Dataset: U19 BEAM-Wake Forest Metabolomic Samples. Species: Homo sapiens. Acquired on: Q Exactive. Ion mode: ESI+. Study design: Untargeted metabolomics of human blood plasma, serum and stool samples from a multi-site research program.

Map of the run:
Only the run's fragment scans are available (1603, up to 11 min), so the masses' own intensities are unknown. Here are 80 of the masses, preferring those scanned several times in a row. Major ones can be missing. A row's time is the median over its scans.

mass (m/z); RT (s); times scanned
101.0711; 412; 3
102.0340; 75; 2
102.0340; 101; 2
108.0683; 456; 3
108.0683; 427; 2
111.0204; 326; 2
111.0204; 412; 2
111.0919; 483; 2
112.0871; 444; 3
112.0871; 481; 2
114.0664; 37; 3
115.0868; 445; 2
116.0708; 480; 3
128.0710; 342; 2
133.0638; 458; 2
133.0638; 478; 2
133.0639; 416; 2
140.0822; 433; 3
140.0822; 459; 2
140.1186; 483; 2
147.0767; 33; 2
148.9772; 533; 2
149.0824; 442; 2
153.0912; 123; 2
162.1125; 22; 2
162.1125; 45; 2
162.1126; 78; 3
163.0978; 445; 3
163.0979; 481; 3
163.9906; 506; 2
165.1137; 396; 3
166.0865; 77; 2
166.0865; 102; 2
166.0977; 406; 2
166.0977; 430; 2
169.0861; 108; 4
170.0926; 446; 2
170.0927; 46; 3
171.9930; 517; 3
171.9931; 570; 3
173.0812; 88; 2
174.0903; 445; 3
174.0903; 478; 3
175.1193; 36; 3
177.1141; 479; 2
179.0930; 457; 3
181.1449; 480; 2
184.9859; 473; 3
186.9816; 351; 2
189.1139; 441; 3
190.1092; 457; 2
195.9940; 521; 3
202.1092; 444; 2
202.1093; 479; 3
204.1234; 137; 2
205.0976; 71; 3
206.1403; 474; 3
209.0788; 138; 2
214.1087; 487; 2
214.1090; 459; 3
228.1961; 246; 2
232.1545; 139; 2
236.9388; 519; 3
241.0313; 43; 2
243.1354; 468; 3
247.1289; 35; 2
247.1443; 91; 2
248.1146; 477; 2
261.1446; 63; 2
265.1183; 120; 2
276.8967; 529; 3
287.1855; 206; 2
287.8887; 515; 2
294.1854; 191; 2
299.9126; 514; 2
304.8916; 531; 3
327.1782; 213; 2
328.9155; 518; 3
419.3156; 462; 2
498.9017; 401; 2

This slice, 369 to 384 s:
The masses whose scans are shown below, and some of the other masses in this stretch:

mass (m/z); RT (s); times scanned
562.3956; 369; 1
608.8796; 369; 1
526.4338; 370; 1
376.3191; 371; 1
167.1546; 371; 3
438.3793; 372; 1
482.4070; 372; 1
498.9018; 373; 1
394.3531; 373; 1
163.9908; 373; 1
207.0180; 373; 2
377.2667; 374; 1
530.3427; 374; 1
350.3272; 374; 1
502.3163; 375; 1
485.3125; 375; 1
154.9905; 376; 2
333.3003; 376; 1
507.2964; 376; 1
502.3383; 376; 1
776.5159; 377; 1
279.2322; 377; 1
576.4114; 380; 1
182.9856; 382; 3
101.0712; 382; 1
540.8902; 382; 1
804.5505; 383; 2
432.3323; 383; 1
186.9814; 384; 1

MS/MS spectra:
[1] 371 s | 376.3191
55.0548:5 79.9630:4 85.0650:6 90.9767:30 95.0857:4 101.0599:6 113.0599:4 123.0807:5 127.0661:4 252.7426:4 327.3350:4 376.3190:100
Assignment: Low-mass fragments fit 123.0807 C8H11O+, 113.0599 C6H9O2+, 101.0599 C5H9O2+, 95.0857 C7H11+, 85.0650 C5H9O+. No formula scored well. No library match.

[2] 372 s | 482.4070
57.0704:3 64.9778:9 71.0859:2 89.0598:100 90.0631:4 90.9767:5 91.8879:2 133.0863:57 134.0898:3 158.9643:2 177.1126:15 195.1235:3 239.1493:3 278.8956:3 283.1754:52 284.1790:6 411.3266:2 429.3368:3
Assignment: Likely formula C25H52O7 ([M+NH4]+, ion C25H56NO7+). Estimated probability 0.88.
Peak formulas, by exact mass:
- 283.1754: C12H27O7+
Candidates for C25H52O7 [M+NH4]+, with the chance of each:
- CCCCCCCCCCCCCOCCOCCOCCOCCOCCOCCO, p=27%
- CCCCCCCCCCCC(C)OCCOCCOCCOCCOCCOCCO (in silico), p=8%
- something else, p=65%

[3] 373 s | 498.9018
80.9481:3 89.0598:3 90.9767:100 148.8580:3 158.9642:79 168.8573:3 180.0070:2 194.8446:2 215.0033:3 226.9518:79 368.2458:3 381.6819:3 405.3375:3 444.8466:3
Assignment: Likely salt cluster ion. Estimated probability 0.96.

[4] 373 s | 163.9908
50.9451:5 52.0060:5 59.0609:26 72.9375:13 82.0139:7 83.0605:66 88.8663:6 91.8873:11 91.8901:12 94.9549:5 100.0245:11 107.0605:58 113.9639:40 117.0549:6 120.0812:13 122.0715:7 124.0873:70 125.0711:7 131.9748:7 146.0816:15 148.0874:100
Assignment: No formula scored well. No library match.

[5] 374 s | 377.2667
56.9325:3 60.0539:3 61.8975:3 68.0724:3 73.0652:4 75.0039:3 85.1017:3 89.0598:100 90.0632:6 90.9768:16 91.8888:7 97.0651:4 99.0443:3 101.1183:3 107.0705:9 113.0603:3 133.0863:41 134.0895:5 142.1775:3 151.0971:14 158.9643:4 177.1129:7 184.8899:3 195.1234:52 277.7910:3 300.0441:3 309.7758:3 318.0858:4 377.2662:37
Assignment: Ion formula probably C21H38NaO4+. Another ion of the same compound would help confirm this. Estimated probability 0.75.
Peak formulas, by exact mass:
- 107.0705: C4H11O3+
- 151.0971: C6H15O4+
- 377.2662: C21H38NaO4+ (precursor)

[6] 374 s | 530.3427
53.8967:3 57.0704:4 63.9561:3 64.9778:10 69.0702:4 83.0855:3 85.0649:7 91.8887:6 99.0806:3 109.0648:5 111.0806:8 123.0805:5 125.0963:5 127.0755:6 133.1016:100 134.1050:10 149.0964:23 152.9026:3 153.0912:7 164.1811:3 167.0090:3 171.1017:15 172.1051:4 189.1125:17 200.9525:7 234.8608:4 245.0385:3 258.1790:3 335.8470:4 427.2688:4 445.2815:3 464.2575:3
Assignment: Low-mass fragments fit 171.1017 C9H15O3+, 153.0912 C9H13O2+, 149.0964 C10H13O+, 133.1016 C10H13+, 127.0755 C7H11O2+, 111.0806 C7H11O+, 85.0649 C5H9O+. No formula scored well. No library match.

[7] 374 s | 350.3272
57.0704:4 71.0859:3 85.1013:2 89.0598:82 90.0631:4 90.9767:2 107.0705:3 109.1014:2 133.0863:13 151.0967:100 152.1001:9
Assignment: [M+NH4]+ of C19H40O4; a weak lead is 2-[2-(2-tridecoxyethoxy)ethoxy]ethanol, CCCCCCCCCCCCCOCCOCCOCCO or something close to it. Estimated probability 0.50.
Peak formulas, by exact mass:
- 151.0967: C6H15O4+

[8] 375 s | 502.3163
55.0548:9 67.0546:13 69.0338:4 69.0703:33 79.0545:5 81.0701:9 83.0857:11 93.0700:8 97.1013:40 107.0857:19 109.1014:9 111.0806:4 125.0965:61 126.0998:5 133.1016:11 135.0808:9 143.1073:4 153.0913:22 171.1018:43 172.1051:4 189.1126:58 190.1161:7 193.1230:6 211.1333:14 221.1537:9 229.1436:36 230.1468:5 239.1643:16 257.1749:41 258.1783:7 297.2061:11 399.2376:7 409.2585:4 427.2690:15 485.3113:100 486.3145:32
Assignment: Ion formula C29H44NO6+; adduct and structure open. A better scan would help confirm this. Estimated probability 0.97.
Peak formulas, by exact mass:
- 55.0548: C4H7+
- 67.0546: C5H7+
- 69.0703: C5H9+
- 79.0545: C6H7+
- 81.0701: C6H9+
- 83.0857: C6H11+
- 93.0700: C7H9+
- 97.1013: C7H13+
- 107.0857: C8H11+
- 109.1014: C8H13+
- 111.0806: C7H11O+
- 125.0965: C8H13O+
- 133.1016: C10H13+
- 135.0808: C9H11O+
- 153.0913: C9H13O2+
- 171.1018: C9H15O3+
- 189.1126: C9H17O4+
- 193.1230: C12H17O2+
- 211.1333: C12H19O3+
- 221.1537: C14H21O2+
- 229.1436: C12H21O4+
- 239.1643: C14H23O3+
- 257.1749: C14H25O4+
- 297.2061: C17H29O4+
- 409.2585: C23H37O6+ loss of C6H7N

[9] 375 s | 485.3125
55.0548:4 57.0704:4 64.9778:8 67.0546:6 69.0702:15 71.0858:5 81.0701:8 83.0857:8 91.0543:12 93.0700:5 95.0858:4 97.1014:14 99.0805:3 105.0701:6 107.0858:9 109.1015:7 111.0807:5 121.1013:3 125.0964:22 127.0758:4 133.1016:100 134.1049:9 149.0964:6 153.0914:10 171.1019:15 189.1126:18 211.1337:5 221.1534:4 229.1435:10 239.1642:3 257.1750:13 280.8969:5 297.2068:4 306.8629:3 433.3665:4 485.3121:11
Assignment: Ion formula probably C26H45O8+. Another ion of the same compound would help confirm this. Estimated probability 0.52.
Peak formulas, by exact mass:
- 67.0546: C5H7+
- 69.0702: C5H9+
- 71.0858: C5H11+
- 81.0701: C6H9+
- 83.0857: C6H11+
- 91.0543: C7H7+
- 93.0700: C7H9+
- 97.1014: C7H13+
- 105.0701: C8H9+
- 107.0858: C8H11+
- 109.1015: C8H13+
- 111.0807: C7H11O+
- 125.0964: C8H13O+
- 133.1016: C10H13+
- 149.0964: C10H13O+
- 153.0914: C9H13O2+
- 171.1019: C9H15O3+
- 189.1126: C9H17O4+
- 211.1337: C12H19O3+
- 229.1435: C12H21O4+
- 257.1750: C14H25O4+
- 485.3121: C26H45O8+ (precursor)

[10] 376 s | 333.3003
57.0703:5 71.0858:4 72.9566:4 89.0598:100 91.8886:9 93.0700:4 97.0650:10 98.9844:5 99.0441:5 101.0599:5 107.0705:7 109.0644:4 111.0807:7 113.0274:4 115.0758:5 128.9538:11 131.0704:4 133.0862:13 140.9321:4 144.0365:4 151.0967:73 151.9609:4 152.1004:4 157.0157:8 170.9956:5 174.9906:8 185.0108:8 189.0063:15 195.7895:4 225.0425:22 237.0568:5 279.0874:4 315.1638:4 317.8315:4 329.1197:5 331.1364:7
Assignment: Elutes with scan 7, and together they fit one molecule, C19H40O4, as [M+NH4]+ there and [M+H]+ here. [M+H]+ of C19H40O4; a weak lead is 2-[2-(2-tridecoxyethoxy)ethoxy]ethanol, CCCCCCCCCCCCCOCCOCCOCCO or something close to it. Estimated probability 0.62.
Peak formulas, by exact mass:
- 57.0703: C4H9+
- 71.0858: C5H11+
- 93.0700: C7H9+
- 97.0650: C6H9O+
- 99.0441: C5H7O2+
- 101.0599: C5H9O2+
- 107.0705: C4H11O3+
- 111.0807: C7H11O+
- 115.0758: C6H11O2+
- 131.0704: C6H11O3+
- 151.0967: C6H15O4+

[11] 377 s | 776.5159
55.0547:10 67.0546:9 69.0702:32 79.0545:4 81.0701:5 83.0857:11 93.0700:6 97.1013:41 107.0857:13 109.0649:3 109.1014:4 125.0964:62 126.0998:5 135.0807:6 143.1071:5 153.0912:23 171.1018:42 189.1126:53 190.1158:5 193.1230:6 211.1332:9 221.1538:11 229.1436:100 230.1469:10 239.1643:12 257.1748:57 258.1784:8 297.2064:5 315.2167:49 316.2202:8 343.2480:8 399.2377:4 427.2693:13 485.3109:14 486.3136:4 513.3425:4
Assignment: Likely formula C40H70O13 ([M+NH4]+, ion C40H74NO13+). Estimated probability 0.80.
Peak formulas, by exact mass:
- 55.0547: C4H7+
- 67.0546: C5H7+
- 69.0702: C5H9+
- 79.0545: C6H7+
- 81.0701: C6H9+
- 83.0857: C6H11+
- 93.0700: C7H9+
- 97.1013: C7H13+
- 107.0857: C8H11+
- 109.1014: C8H13+
- 125.0964: C8H13O+
- 135.0807: C9H11O+
- 143.1071: C8H15O2+
- 153.0912: C9H13O2+
- 171.1018: C9H15O3+
- 189.1126: C9H17O4+
- 193.1230: C12H17O2+
- 211.1332: C12H19O3+
- 221.1538: C14H21O2+
- 229.1436: C12H21O4+
- 239.1643: C14H23O3+
- 257.1748: C14H25O4+
- 297.2064: C17H29O4+
- 315.2167: C17H31O5+
- 343.2480: C19H35O5+
- 399.2377: C21H35O7+
- 427.2693: C23H39O7+
- 485.3109: C26H45O8+

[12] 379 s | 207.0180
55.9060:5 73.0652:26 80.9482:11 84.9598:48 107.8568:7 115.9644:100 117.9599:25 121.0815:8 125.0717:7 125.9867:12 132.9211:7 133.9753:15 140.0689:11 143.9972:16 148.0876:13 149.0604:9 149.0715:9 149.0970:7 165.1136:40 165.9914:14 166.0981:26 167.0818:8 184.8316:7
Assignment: Likely inorganic or metal-containing ion. A better scan would help confirm this. Estimated probability 0.78.

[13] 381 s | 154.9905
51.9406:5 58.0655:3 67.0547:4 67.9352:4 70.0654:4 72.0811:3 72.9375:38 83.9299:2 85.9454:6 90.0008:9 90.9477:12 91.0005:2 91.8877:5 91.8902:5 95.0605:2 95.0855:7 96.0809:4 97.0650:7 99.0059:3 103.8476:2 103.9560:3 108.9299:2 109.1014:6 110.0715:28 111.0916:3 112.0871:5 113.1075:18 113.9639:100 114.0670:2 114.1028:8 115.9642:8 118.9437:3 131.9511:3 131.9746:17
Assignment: Likely iron adduct ion: FeC4H7N2O+. Estimated probability 0.97.

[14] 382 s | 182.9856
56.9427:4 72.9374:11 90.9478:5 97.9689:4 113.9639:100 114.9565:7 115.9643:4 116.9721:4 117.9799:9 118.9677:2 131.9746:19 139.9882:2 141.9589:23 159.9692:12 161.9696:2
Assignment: Likely inorganic or metal-containing ion. Estimated probability 0.80.

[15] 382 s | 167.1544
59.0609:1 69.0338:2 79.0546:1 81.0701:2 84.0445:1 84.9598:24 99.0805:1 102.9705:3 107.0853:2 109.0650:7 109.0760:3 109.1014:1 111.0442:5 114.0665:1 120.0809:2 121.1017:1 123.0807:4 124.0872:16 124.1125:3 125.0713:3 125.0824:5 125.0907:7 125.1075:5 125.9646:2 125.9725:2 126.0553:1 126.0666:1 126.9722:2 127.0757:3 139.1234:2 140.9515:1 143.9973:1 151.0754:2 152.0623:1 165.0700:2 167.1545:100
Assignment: Ion formula probably C10H19N2+. The call may need more than this one scan.

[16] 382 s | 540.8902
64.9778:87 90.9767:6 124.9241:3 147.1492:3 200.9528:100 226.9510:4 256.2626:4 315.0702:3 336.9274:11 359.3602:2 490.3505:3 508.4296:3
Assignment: Likely inorganic or metal-containing ion. Estimated probability 0.80.

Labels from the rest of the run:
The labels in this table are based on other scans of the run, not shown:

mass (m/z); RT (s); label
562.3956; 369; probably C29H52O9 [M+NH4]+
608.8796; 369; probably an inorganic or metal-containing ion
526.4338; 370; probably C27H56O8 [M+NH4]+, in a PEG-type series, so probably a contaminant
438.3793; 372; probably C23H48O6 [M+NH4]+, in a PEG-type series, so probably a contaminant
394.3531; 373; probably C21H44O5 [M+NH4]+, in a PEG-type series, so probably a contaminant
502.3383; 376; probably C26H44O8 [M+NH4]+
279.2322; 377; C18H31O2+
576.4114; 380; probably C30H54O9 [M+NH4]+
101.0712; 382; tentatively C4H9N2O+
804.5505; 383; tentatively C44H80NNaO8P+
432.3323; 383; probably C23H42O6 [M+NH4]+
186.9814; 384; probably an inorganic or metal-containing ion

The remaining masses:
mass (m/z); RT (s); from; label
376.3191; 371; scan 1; no label
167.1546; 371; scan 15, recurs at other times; tentatively C10H19N2+ (perhaps background, or a peak's tail)
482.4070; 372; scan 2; probably C25H52O7 [M+NH4]+, in a PEG-type series, so probably a contaminant
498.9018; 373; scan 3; probably a salt cluster ion
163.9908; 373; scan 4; no label
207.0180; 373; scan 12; probably an inorganic or metal-containing ion
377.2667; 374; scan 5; tentatively C21H38NaO4+
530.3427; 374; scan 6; no label
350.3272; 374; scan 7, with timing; probably [M+NH4]+ of the molecule that gives 333.3003 (tentatively 2-[2-(2-tridecoxyethoxy)ethoxy]ethanol or an isomer), usually a lab contaminant
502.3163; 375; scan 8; probably C29H44NO6+
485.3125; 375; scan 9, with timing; probably [M+H]+ of the molecule that gives 502.3383 (C26H44O8)
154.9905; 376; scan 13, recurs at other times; probably an iron adduct ion (perhaps background, or a peak's tail)
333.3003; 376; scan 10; tentatively 2-[2-(2-tridecoxyethoxy)ethoxy]ethanol or an isomer, C19H40O4 [M+H]+, usually a lab contaminant
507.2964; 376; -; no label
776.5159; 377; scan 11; probably C40H70O13 [M+NH4]+
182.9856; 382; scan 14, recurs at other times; probably an inorganic or metal-containing ion (perhaps background, or a peak's tail)
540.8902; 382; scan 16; probably an inorganic or metal-containing ion

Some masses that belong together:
- At 376 s, 2 masses probably come from one molecule, tentatively 2-[2-(2-tridecoxyethoxy)ethoxy]ethanol or an isomer (C19H40O4), usually a lab contaminant: 333.3003 [M+H]+ and 350.3272 [M+NH4]+.
- At 376 s, 2 masses probably come from one molecule, C26H44O8: 502.3383 [M+NH4]+ and 485.3125 [M+H]+.